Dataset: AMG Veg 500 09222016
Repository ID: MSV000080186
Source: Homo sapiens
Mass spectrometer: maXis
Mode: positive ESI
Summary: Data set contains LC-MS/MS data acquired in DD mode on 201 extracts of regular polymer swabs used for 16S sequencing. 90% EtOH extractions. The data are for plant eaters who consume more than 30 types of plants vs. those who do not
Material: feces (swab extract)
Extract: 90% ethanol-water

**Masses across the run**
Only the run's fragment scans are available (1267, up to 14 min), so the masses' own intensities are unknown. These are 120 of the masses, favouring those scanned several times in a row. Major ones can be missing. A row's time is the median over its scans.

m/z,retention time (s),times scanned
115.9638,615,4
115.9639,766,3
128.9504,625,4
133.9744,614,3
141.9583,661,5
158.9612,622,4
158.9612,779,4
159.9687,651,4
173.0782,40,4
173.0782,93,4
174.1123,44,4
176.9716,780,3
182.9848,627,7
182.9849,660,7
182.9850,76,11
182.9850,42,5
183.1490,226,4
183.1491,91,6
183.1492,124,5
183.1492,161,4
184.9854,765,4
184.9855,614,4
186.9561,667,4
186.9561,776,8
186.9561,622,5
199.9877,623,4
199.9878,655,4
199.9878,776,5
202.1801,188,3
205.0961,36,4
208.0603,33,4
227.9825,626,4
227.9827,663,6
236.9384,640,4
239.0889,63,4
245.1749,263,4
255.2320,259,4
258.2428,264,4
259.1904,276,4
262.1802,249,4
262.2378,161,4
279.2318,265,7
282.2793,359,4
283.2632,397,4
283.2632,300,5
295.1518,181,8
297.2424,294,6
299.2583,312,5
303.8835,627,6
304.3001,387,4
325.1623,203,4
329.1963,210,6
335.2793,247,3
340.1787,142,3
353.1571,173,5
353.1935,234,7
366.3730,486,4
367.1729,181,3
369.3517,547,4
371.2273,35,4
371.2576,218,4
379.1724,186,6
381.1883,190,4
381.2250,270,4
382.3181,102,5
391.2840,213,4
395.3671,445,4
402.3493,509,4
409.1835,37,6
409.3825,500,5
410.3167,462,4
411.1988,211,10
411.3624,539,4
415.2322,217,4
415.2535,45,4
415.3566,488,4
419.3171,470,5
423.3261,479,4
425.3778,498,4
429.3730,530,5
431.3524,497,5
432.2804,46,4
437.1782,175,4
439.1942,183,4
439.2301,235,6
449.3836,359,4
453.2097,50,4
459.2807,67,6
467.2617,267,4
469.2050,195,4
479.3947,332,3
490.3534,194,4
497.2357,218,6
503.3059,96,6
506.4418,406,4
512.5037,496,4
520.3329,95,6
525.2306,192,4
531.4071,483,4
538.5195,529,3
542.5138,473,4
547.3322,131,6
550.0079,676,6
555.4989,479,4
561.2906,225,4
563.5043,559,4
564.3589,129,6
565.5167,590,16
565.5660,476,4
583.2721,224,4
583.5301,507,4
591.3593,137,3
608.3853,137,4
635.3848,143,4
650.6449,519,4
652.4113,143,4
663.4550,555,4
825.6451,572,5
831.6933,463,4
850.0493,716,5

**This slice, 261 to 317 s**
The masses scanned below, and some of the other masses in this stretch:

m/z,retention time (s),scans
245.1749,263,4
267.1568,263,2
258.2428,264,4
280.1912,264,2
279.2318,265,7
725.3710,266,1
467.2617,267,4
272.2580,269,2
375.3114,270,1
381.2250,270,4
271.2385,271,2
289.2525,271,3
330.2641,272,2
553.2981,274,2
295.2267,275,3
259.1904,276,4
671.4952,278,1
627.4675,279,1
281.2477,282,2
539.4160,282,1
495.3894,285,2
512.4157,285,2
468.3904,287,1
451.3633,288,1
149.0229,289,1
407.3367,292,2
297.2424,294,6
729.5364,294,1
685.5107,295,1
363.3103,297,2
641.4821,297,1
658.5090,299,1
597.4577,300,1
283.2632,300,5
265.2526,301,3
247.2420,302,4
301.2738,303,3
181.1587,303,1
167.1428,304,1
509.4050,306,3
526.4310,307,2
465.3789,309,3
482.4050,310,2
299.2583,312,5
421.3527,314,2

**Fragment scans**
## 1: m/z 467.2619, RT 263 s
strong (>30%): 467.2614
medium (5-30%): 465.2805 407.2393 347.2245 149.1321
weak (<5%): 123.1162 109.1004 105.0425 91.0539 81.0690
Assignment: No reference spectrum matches. No formula scored well. Neutral losses: C2H4O2 to 407.2393. Small ions: 149.1321 C11H17+, 123.1162 C9H15+, 109.1004 C8H13+, 91.0539 C7H7+, 81.0690 C6H9+.

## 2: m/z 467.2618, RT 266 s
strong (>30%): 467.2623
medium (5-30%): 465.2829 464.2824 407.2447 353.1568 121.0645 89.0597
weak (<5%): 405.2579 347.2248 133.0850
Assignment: The ion is C23H40NaO8+. This scan alone may not settle the call.

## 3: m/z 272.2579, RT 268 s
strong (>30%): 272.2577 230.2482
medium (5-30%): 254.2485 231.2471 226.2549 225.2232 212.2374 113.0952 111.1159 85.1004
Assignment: The ion is C16H34NO2+.
Fragment ions:
85.1004 C6H13+ loss of C10H21NO2
111.1159 C8H15+ loss of C8H19NO2
113.0952 C7H13O+ loss of C9H21NO
212.2374 C14H30N+ loss of C2H4O2
230.2482 C14H32NO+ loss of C2H2O
254.2485 C16H32NO+ loss of H2O
272.2577 C16H34NO2+ (precursor)

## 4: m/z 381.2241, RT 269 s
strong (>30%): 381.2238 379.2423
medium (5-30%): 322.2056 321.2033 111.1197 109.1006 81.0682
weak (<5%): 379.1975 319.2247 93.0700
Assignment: The ion is C19H34NaO6+. This scan alone may not settle the call.

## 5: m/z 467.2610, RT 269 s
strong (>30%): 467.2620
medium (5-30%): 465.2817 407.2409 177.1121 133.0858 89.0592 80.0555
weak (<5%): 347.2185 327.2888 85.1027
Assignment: Ion C23H40NaO8+, likely [M+Na]+ of C23H40O8; structure open. This scan alone may not settle the call.
Fragment ions:
89.0592 C4H9O2+
133.0858 C6H13O3+
177.1121 C8H17O4+
327.2888 C20H39O3+ loss of C3HNaO5
347.2185 C19H32NaO4+ loss of C4H8O4
407.2409 C21H36NaO6+ loss of C2H4O2
467.2620 C23H40NaO8+ (precursor)

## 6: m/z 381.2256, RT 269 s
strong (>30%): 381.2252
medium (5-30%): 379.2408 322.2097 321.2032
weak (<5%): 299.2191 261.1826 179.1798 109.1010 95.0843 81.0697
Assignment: Ion C19H34NaO6+, likely [M+Na]+ of C19H34O6; structure open. This scan alone may not settle the call.
Fragment ions:
81.0697 C6H9+
109.1010 C8H13+
179.1798 C13H23+
261.1826 C15H26NaO2+ loss of C4H8O4
299.2191 C15H32NaO4+ loss of C4H2O2
321.2032 C17H30NaO4+ loss of C2H4O2
381.2252 C19H34NaO6+ (precursor)

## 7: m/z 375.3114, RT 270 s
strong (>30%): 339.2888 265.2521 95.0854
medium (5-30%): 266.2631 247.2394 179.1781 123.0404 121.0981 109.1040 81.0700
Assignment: Likely the lipid MG 18:0;O (C21H42O5, [M+H]+).
Fragment ions:
81.0700 C6H9+
95.0854 C7H11+
265.2521 C18H33O+
339.2888 C21H39O3+ loss of 2 H2O

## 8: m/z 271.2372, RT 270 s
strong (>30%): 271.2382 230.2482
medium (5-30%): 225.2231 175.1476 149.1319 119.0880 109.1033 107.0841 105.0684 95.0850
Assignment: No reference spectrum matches. No formula scored well. Small ions: 149.1319 C11H17+, 95.0850 C7H11+.

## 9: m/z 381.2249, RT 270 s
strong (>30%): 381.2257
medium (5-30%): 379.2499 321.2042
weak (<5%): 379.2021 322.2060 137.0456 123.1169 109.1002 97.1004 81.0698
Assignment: Best ion formula, uncertain: C19H34NaO6+.
Fragment ions:
81.0698 C6H9+
97.1004 C7H13+
109.1002 C8H13+
123.1169 C9H15+
321.2042 C17H30NaO4+ loss of C2H4O2
381.2257 C19H34NaO6+ (precursor)

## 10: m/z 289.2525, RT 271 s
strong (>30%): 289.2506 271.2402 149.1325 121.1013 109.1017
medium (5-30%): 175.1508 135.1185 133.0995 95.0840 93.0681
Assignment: The ion is C20H33O+. This scan alone may not settle the call.

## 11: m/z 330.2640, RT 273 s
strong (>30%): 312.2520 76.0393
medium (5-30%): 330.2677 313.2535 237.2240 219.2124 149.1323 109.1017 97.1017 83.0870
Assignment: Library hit: 3-hydroxyhexadecanoyl glycine; C18H35NO4; [M+H]+; CCCCCCCCCCCCCC(O)CC(=O)NCC(=O)O. Chain isomers are possible. (Organic acids and derivatives / Carboxylic acids and derivatives).
Fragment ions:
76.0393 C2H6NO2+
97.1017 C7H13+
109.1017 C8H13+
149.1323 C11H17+
312.2520 C18H34NO3+ loss of H2O

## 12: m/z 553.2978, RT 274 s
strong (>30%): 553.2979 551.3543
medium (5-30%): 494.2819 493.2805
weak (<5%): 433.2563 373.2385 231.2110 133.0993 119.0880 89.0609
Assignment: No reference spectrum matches. No formula scored well.

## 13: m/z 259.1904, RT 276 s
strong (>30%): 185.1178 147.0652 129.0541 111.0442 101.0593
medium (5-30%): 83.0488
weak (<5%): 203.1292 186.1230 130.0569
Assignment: Ion C14H27O4+, likely [M+H]+ of C14H26O4; structure open. Likely class: Fatty Acyls.
Fragment ions:
83.0488 C5H7O+ loss of C9H20O3
101.0593 C5H9O2+ loss of C9H18O2
111.0442 C6H7O2+
129.0541 C6H9O3+ loss of C8H18O
147.0652 C6H11O4+ loss of C8H16
185.1178 C10H17O3+ loss of C4H10O

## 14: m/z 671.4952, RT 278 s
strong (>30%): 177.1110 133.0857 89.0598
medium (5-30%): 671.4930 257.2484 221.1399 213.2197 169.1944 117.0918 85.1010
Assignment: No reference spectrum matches. No formula scored well. Small ions: 169.1944 C12H25+, 133.0857 C6H13O3+, 89.0598 C4H9O2+, 85.1010 C6H13+.

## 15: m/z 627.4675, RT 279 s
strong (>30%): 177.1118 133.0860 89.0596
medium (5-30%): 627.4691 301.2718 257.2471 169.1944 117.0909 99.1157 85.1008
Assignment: Ion C32H67O11+, likely [M+H]+ of C32H66O11; structure open.
Fragment ions:
85.1008 C6H13+
89.0596 C4H9O2+
117.0909 C6H13O2+
133.0860 C6H13O3+
169.1944 C12H25+
177.1118 C8H17O4+
257.2471 C16H33O2+
627.4691 C32H67O11+ (precursor)
Structure candidates for C32H66O11 [M+H]+, most likely first:
CCCCCCCCCCCCOCCOCCOCCOCCOCCOCCOCCOCCOCCOCCO (46%)
other (54%)

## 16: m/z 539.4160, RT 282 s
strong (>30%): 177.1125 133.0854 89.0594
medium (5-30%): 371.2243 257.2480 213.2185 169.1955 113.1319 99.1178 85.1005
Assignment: Ion C28H59O9+, likely [M+H]+ of C28H58O9; structure open. Likely class: Organooxygen compounds.
Fragment ions:
85.1005 C6H13+
89.0594 C4H9O2+
113.1319 C8H17+
133.0854 C6H13O3+
169.1955 C12H25+
177.1125 C8H17O4+
257.2480 C16H33O2+
Structure candidates for C28H58O9 [M+H]+, most likely first:
Octaethylene glycol monododecyl ether, CCCCCCCCCCCCOCCOCCOCCOCCOCCOCCOCCOCCO (50%)
other (50%)

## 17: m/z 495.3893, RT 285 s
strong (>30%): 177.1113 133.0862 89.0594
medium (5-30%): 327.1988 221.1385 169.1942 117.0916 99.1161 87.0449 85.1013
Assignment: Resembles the [M+H]+ spectrum of Laureth-5 (CCCCCCCCCCCCOCCOCCOCCOCCOCCO, m/z 407.3367); the precursor differs by +C4H8O2. (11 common, 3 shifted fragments) That gives C26H54O8 ([M+H]+). Treat the relationship as a lead only.
Fragment ions:
85.1013 C6H13+
89.0594 C4H9O2+
99.1161 C7H15+
117.0916 C6H13O2+
133.0862 C6H13O3+
169.1942 C12H25+
177.1113 C8H17O4+
221.1385 C10H21O5+

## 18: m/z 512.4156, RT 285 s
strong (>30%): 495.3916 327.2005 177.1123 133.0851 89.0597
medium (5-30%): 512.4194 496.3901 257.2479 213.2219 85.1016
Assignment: Elutes with scan 17, and the two masses fit one molecule, C26H54O8, as [M+H]+ there and [M+NH4]+ here. The ion is then C26H58NO8+.
Fragment ions:
85.1016 C6H13+
89.0597 C4H9O2+
133.0851 C6H13O3+
177.1123 C8H17O4+
213.2219 C14H29O+
257.2479 C16H33O2+
327.2005 C14H31O8+ loss of C12H27N
512.4194 C26H58NO8+ (precursor)
Structure candidates for C26H54O8 [M+NH4]+, most likely first:
Dodecylheptaglycol, CCCCCCCCCCCCOCCOCCOCCOCCOCCOCCOCCO (59%)
other (41%)

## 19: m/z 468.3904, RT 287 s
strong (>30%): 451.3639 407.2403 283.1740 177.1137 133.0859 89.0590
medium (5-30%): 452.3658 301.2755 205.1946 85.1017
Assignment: Best ion formula, uncertain: C24H54NO7+.
Fragment ions:
85.1017 C6H13+
205.1946 C15H25+
283.1740 C12H27O7+ loss of C12H27N
451.3639 C24H51O7+ loss of NH3

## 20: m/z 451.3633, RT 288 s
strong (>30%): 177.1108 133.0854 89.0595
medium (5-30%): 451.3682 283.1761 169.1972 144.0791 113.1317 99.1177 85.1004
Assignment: Best ion formula, uncertain: C24H51O7+. Another ion of the same compound would help confirm this.
Fragment ions:
85.1004 C6H13+
99.1177 C7H15+
113.1317 C8H17+
283.1761 C12H27O7+ loss of C12H24

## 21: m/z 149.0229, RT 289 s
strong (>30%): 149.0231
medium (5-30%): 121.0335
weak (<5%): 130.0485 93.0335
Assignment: Best ion formula, uncertain: C8H5O3+.

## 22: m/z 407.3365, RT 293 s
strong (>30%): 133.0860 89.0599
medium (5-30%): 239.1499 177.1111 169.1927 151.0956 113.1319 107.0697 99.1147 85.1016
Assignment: Formula C22H46O6, ion [M+H]+. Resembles Laureth-5 (CCCCCCCCCCCCOCCOCCOCCOCCOCCO) but not peak for peak; possibly an isomer. The spectrum does not place double bonds or branches.
Fragment ions:
85.1016 C6H13+
113.1319 C8H17+
151.0956 C6H15O4+

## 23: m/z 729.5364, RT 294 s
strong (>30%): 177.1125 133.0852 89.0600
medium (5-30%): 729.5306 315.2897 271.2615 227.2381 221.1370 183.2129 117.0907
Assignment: Tentatively CCCCCCCCCCCCCOCCOCCOCCOCCOCCOCCOCCOCCOCCOCCOCCOCCO or a related isomer (C37H76O13, [M+H]+).
Fragment ions:
89.0600 C4H9O2+
117.0907 C6H13O2+
133.0852 C6H13O3+
177.1125 C8H17O4+
221.1370 C10H21O5+
315.2897 C19H39O3+
729.5306 C37H77O13+ (precursor)
Structure candidates for C37H76O13 [M+H]+, most likely first:
CCCCCCCCCCCCCOCCOCCOCCOCCOCCOCCOCCOCCOCCOCCOCCOCCO (36%)
CC(C)CCCCCCCCCCOCCOCCOCCOCCOCCOCCOCCOCCOCCOCCOCCOCCO (6%)
CCCCCCC(CCCCC)COCCOCCOCCOCCOCCOCCOCCOCCOCCOCCOCCOCCO (5%)
CCCCCCCC(CCCCC)OCCOCCOCCOCCOCCOCCOCCOCCOCCOCCOCCOCCO (4%)
other (49%)

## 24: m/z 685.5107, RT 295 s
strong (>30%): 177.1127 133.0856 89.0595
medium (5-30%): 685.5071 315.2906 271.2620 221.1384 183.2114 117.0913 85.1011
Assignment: Tentatively CCCCCCCCCCCCCOCCOCCOCCOCCOCCOCCOCCOCCOCCOCCOCCO or a related isomer (C35H72O12, [M+H]+). Likely class: Organooxygen compounds.
Fragment ions:
85.1011 C6H13+
89.0595 C4H9O2+
117.0913 C6H13O2+
133.0856 C6H13O3+
177.1127 C8H17O4+
183.2114 C13H27+
221.1384 C10H21O5+
271.2620 C17H35O2+
685.5071 C35H73O12+ (precursor)
Structure candidates for C35H72O12 [M+H]+, most likely first:
CCCCCCCCCCCCCOCCOCCOCCOCCOCCOCCOCCOCCOCCOCCOCCO (37%)
CC(C)CCCCCCCCCCOCCOCCOCCOCCOCCOCCOCCOCCOCCOCCOCCO (4%)
other (59%)

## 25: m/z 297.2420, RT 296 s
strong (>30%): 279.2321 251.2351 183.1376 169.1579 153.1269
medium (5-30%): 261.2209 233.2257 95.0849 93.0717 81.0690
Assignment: Ion C18H33O3+, likely [M+H]+ of C18H32O3; structure open.
Fragment ions:
81.0690 C6H9+
95.0849 C7H11+
153.1269 C10H17O+ loss of C8H16O2
169.1579 C11H21O+ loss of C7H12O2
183.1376 C11H19O2+ loss of C7H14O
233.2257 C17H29+ loss of CH2O2 + H2O
261.2209 C18H29O+ loss of 2 H2O
279.2321 C18H31O2+ loss of H2O

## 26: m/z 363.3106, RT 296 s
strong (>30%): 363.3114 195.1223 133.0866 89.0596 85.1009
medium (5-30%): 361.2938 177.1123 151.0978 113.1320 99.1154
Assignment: Tentatively 3,6,9,12-Tetraoxatetracosan-1-ol, CCCCCCCCCCCCOCCOCCOCCOCCO or a related isomer (C20H42O5, [M+H]+). Likely class: Organooxygen compounds.
Fragment ions:
85.1009 C6H13+
113.1320 C8H17+
195.1223 C8H19O5+ loss of C12H24
363.3114 C20H43O5+ (precursor)
Structure candidates for C20H42O5 [M+H]+, most likely first:
3,6,9,12-Tetraoxatetracosan-1-ol, CCCCCCCCCCCCOCCOCCOCCOCCO (40%)
other (60%)

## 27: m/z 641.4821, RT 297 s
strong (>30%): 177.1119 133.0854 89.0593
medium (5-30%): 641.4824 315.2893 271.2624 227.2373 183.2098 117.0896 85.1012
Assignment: Tentatively C13-Alcohol-10-ethoxylate, CCCCCCCCCCCCCOCCOCCOCCOCCOCCOCCOCCOCCOCCOCCO or a related isomer (C33H68O11, [M+H]+). Likely class: Organooxygen compounds.
Fragment ions:
85.1012 C6H13+
89.0593 C4H9O2+
133.0854 C6H13O3+
177.1119 C8H17O4+
183.2098 C13H27+
227.2373 C15H31O+
271.2624 C17H35O2+
315.2893 C19H39O3+
641.4824 C33H69O11+ (precursor)
Structure candidates for C33H68O11 [M+H]+, most likely first:
C13-Alcohol-10-ethoxylate, CCCCCCCCCCCCCOCCOCCOCCOCCOCCOCCOCCOCCOCCOCCO (34%)
CC(C)CCCCCCCCCCOCCOCCOCCOCCOCCOCCOCCOCCOCCOCCO (3%)
other (63%)

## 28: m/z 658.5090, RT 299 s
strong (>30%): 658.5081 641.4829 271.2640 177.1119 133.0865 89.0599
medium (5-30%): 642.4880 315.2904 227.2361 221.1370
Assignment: Comes out with scan 27, and together they fit one molecule, C33H68O11, as [M+H]+ there and [M+NH4]+ here. Tentatively C13-Alcohol-10-ethoxylate, CCCCCCCCCCCCCOCCOCCOCCOCCOCCOCCOCCOCCOCCOCCO or a related isomer (C33H68O11, [M+NH4]+). Likely class: Organooxygen compounds.
Fragment ions:
89.0599 C4H9O2+
133.0865 C6H13O3+
177.1119 C8H17O4+
227.2361 C15H31O+
271.2640 C17H35O2+
315.2904 C19H39O3+
641.4829 C33H69O11+ loss of NH3
658.5081 C33H72NO11+ (precursor)
Structure candidates for C33H68O11 [M+NH4]+, most likely first:
C13-Alcohol-10-ethoxylate, CCCCCCCCCCCCCOCCOCCOCCOCCOCCOCCOCCOCCOCCOCCO (40%)
CC(C)CCCCCCCCCCOCCOCCOCCOCCOCCOCCOCCOCCOCCOCCO (7%)
other (53%)

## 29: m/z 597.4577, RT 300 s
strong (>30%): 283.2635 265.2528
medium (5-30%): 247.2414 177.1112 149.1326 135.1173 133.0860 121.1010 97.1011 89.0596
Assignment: Ion C31H65O10+, likely [M+H]+ of C31H64O10; structure open. Likely class: Organooxygen compounds.
Fragment ions:
89.0596 C4H9O2+
97.1011 C7H13+
121.1010 C9H13+
133.0860 C6H13O3+
135.1173 C10H15+
149.1326 C11H17+
177.1112 C8H17O4+
247.2414 C18H31+
265.2528 C18H33O+
283.2635 C18H35O2+
Structure candidates for C31H64O10 [M+H]+, most likely first:
CCCCCCCCCCCCCOCCOCCOCCOCCOCCOCCOCCOCCOCCO (22%)
CC(C)CCCCCCCCCCOCCOCCOCCOCCOCCOCCOCCOCCOCCO (5%)
other (73%)

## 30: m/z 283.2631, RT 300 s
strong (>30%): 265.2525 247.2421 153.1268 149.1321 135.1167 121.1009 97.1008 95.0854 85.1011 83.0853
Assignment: The ion is C18H35O2+. Possibly formed in the source.
Fragment ions:
83.0853 C6H11+
85.1011 C6H13+ loss of C12H22O2
95.0854 C7H11+ loss of C11H24O2
97.1008 C7H13+ loss of C11H22O2
121.1009 C9H13+
135.1167 C10H15+
149.1321 C11H17+
153.1268 C10H17O+ loss of C8H18O
247.2421 C18H31+ loss of 2 H2O
265.2525 C18H33O+ loss of H2O

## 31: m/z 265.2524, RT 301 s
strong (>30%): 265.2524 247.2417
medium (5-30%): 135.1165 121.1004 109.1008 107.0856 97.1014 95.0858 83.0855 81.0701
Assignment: The ion is C18H33O+.
Fragment ions:
81.0701 C6H9+ loss of C12H24O
83.0855 C6H11+ loss of C12H22O
95.0858 C7H11+ loss of C11H22O
97.1014 C7H13+ loss of C11H20O
107.0856 C8H11+ loss of C10H22O
109.1008 C8H13+ loss of C10H20O
121.1004 C9H13+ loss of C9H20O
135.1165 C10H15+ loss of C8H18O
247.2417 C18H31+ loss of H2O
265.2524 C18H33O+ (precursor)

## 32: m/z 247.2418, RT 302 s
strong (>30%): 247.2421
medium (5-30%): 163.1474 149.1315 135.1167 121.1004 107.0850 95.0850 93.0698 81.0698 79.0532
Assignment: The ion is C18H31+.
Fragment ions:
79.0532 C6H7+ loss of C12H24
81.0698 C6H9+ loss of C12H22
93.0698 C7H9+ loss of C11H22
95.0850 C7H11+ loss of C11H20
107.0850 C8H11+ loss of C10H20
121.1004 C9H13+ loss of C9H18
135.1167 C10H15+ loss of C8H16
149.1315 C11H17+ loss of C7H14
163.1474 C12H19+ loss of C6H12
247.2421 C18H31+ (precursor)

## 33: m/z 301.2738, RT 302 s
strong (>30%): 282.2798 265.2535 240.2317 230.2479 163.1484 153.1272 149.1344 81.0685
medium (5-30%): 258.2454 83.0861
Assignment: The ion is C18H37O3+. Some main peaks are unassigned, so the spectrum may be mixed.

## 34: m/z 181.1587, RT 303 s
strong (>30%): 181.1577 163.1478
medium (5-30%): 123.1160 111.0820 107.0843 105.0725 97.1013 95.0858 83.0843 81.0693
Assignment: Best ion formula, uncertain: C12H21O+. The call may need more than this one scan.
Fragment ions:
81.0693 C6H9+ loss of C6H12O
95.0858 C7H11+ loss of C5H10O
97.1013 C7H13+ loss of C5H8O
123.1160 C9H15+ loss of C3H6O
163.1478 C12H19+ loss of H2O
181.1577 C12H21O+ (precursor)

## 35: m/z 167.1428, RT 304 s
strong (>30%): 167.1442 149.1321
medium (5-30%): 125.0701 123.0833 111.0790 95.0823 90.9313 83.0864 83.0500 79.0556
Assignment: The ion is C11H19O+.
Fragment ions:
83.0500 C5H7O+ loss of C6H12
83.0864 C6H11+ loss of C5H8O
149.1321 C11H17+ loss of H2O
167.1442 C11H19O+ (precursor)
Structure candidates for C11H18O [M+H]+, most likely first:
6-methylidene-2-pentyl-2,5-dihydropyran, C=C1CC=CC(CCCCC)O1 (6%)
6-methylidene-2-pentyl-2,3-dihydropyran, C=C1C=CCC(CCCCC)O1 (4%)
other (90%)

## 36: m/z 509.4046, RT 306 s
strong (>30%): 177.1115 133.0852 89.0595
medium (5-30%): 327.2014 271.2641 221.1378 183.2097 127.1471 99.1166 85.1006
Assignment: Ion C27H57O8+, likely [M+H]+ of C27H56O8; structure open. Likely class: Organooxygen compounds.
Fragment ions:
85.1006 C6H13+
99.1166 C7H15+
127.1471 C9H19+
183.2097 C13H27+
271.2641 C17H35O2+
327.2014 C14H31O8+ loss of C13H26
Structure candidates for C27H56O8 [M+H]+, most likely first:
CCCCCCCCCCCCCOCCOCCOCCOCCOCCOCCOCCO (13%)
CC(C)CCCCCCCCCCOCCOCCOCCOCCOCCOCCOCCO (9%)
other (78%)

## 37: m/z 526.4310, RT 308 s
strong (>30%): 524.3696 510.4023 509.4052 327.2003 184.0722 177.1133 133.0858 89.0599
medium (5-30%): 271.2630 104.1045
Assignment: Appears at about the same time as scan 36, and the two masses fit one molecule, C27H56O8, as [M+H]+ there and [M+NH4]+ here. Without that clue: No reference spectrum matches. No formula scored well. Neutral losses: NH3 to 509.4052. Small ions: 133.0858 C6H13O3+, 89.0599 C4H9O2+.

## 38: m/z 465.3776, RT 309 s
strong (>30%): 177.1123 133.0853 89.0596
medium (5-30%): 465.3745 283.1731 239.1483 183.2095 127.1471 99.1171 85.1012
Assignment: Ion C25H53O7+, likely [M+H]+ of C25H52O7; structure open. Likely class: Organooxygen compounds.
Fragment ions:
85.1012 C6H13+
99.1171 C7H15+
127.1471 C9H19+
183.2095 C13H27+
239.1483 C10H23O6+
465.3745 C25H53O7+ (precursor)

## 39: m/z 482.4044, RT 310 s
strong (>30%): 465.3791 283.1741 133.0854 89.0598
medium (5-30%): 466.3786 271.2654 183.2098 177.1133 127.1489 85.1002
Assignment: Comes out with scan 38, and the two masses fit one molecule, C25H52O7, as [M+H]+ there and [M+NH4]+ here. The ion is then C25H56NO7+.
Fragment ions:
85.1002 C6H13+
127.1489 C9H19+
183.2098 C13H27+
283.1741 C12H27O7+ loss of C13H29N
465.3791 C25H53O7+ loss of NH3
Structure candidates for C25H52O7 [M+NH4]+, most likely first:
CCCCCCCCCCCCCOCCOCCOCCOCCOCCOCCO (33%)
CC(C)CCCCCCCCCCOCCOCCOCCOCCOCCOCCO (15%)
other (52%)

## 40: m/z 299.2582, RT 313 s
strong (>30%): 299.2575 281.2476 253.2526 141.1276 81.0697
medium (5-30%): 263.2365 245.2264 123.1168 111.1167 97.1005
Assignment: The ion is C18H35O3+.
Fragment ions:
81.0697 C6H9+
97.1005 C7H13+
111.1167 C8H15+ loss of C10H20O3
123.1168 C9H15+ loss of C9H20O3
141.1276 C9H17O+ loss of C9H18O2
245.2264 C18H29+ loss of 3 H2O
253.2526 C17H33O+ loss of CH2O2
263.2365 C18H31O+ loss of 2 H2O
281.2476 C18H33O2+ loss of H2O
299.2575 C18H35O3+ (precursor)

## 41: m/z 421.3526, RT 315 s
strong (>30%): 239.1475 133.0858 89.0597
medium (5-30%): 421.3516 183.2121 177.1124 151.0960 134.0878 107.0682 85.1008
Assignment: Tentatively 2-[2-[2-[2-(2-tridecoxyethoxy)ethoxy]ethoxy]ethoxy]ethanol, CCCCCCCCCCCCCOCCOCCOCCOCCOCCO or a related isomer (C23H48O6, [M+H]+). Likely class: Organooxygen compounds.
Fragment ions:
85.1008 C6H13+
151.0960 C6H15O4+
239.1475 C10H23O6+ loss of C13H26
421.3516 C23H49O6+ (precursor)
Structure candidates for C23H48O6 [M+H]+, most likely first:
2-[2-[2-[2-(2-tridecoxyethoxy)ethoxy]ethoxy]ethoxy]ethanol, CCCCCCCCCCCCCOCCOCCOCCOCCOCCO (43%)
CC(C)CC(C)CC(C)CC(C)COCCOCCOCCOCCOCCO (4%)
CC(C)CC(C)CCCC(C)CCOCCOCCOCCOCCOCCO (3%)
other (50%)

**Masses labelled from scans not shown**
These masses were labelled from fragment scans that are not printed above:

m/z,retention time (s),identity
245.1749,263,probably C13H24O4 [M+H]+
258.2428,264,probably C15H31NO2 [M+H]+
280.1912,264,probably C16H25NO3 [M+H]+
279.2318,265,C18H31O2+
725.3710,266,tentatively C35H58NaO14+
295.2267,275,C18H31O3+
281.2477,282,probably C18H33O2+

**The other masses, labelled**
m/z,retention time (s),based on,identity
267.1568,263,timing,probably [M+Na]+ of the molecule that gives 245.1749 (C13H24O4)
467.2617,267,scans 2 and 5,probably C23H40O8 [M+Na]+
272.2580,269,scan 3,C16H34NO2+
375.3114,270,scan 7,"likely MG 18:0;O, C21H42O5 [M+H]+"
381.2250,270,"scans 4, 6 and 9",probably C19H34O6 [M+Na]+
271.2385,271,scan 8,not assigned
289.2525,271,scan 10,probably C20H33O+
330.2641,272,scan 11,"putatively 3-hydroxyhexadecanoyl glycine or an isomer, C18H35NO4 [M+H]+"
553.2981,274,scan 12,not assigned
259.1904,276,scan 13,probably C14H26O4 [M+H]+
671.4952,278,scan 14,not assigned
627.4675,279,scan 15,probably C32H66O11 [M+H]+
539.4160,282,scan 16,"probably C28H58O9 [M+H]+, in a PEG-type series, so probably a contaminant"
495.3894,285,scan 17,"probably C26H54O8 [M+H]+, in a PEG-type series, so probably a contaminant"
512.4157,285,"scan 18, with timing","probably [M+NH4]+ of the molecule that gives 495.3894 (C26H54O8), in a PEG-type series, so probably a contaminant"
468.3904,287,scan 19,tentatively C24H54NO7+
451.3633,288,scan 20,"tentatively C24H51O7+, in a PEG-type series, so probably a contaminant"
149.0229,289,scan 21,tentatively C8H5O3+
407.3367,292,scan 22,"tentatively Laureth-5 or an isomer, C22H46O6 [M+H]+, usually a lab contaminant"
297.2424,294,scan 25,probably C18H32O3 [M+H]+
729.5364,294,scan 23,"tentatively CCCCCCCCCCCCCOCCOCCOCCOCCOCCOCCOCCOCCOCCOCCOCCOCCO or an isomer, C37H76O13 [M+H]+, usually a lab contaminant"
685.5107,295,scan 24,"tentatively CCCCCCCCCCCCCOCCOCCOCCOCCOCCOCCOCCOCCOCCOCCOCCO or an isomer, C35H72O12 [M+H]+, usually a lab contaminant"
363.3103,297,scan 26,"tentatively 3,6,9,12-Tetraoxatetracosan-1-ol or an isomer, C20H42O5 [M+H]+, usually a lab contaminant"
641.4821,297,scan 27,"tentatively C13-Alcohol-10-ethoxylate or an isomer, C33H68O11 [M+H]+, usually a lab contaminant"
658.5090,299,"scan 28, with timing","probably [M+NH4]+ of the molecule that gives 641.4821 (tentatively C13-Alcohol-10-ethoxylate or an isomer), usually a lab contaminant"
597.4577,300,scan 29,probably C31H64O10 [M+H]+
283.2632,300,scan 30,C18H35O2+
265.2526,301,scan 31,C18H33O+
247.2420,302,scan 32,C18H31+
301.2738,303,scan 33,probably C18H37O3+ (the spectrum may be mixed)
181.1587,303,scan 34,tentatively C12H21O+
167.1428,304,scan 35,C11H19O+
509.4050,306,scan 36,"probably C27H56O8 [M+H]+, in a PEG-type series, so probably a contaminant"
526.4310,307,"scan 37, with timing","probably [M+NH4]+ of the molecule that gives 509.4050 (C27H56O8), in a PEG-type series, so probably a contaminant"
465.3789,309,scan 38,"probably C25H52O7 [M+H]+, in a PEG-type series, so probably a contaminant"
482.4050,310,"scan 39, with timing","probably [M+NH4]+ of the molecule that gives 465.3789 (C25H52O7), in a PEG-type series, so probably a contaminant"
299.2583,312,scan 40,C18H35O3+
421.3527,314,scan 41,"tentatively 2-[2-[2-[2-(2-tridecoxyethoxy)ethoxy]ethoxy]ethoxy]ethanol or an isomer, C23H48O6 [M+H]+, usually a lab contaminant"

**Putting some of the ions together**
- At 263 s, 2 masses probably come from one molecule, C13H24O4: 245.1749 [M+H]+ and 267.1568 [M+Na]+.
- At 285 s, 2 masses probably come from one molecule, C26H54O8, in a PEG-type series, so probably a contaminant: 495.3894 [M+H]+ and 512.4157 [M+NH4]+.
- At 297 s, 2 masses probably come from one molecule, tentatively C13-Alcohol-10-ethoxylate or an isomer (C33H68O11), usually a lab contaminant: 641.4821 [M+H]+ and 658.5090 [M+NH4]+.
- At 306 s, 2 masses probably come from one molecule, C27H56O8, in a PEG-type series, so probably a contaminant: 509.4050 [M+H]+ and 526.4310 [M+NH4]+.
- At 309 s, 2 masses probably come from one molecule, C25H52O7, in a PEG-type series, so probably a contaminant: 465.3789 [M+H]+ and 482.4050 [M+NH4]+.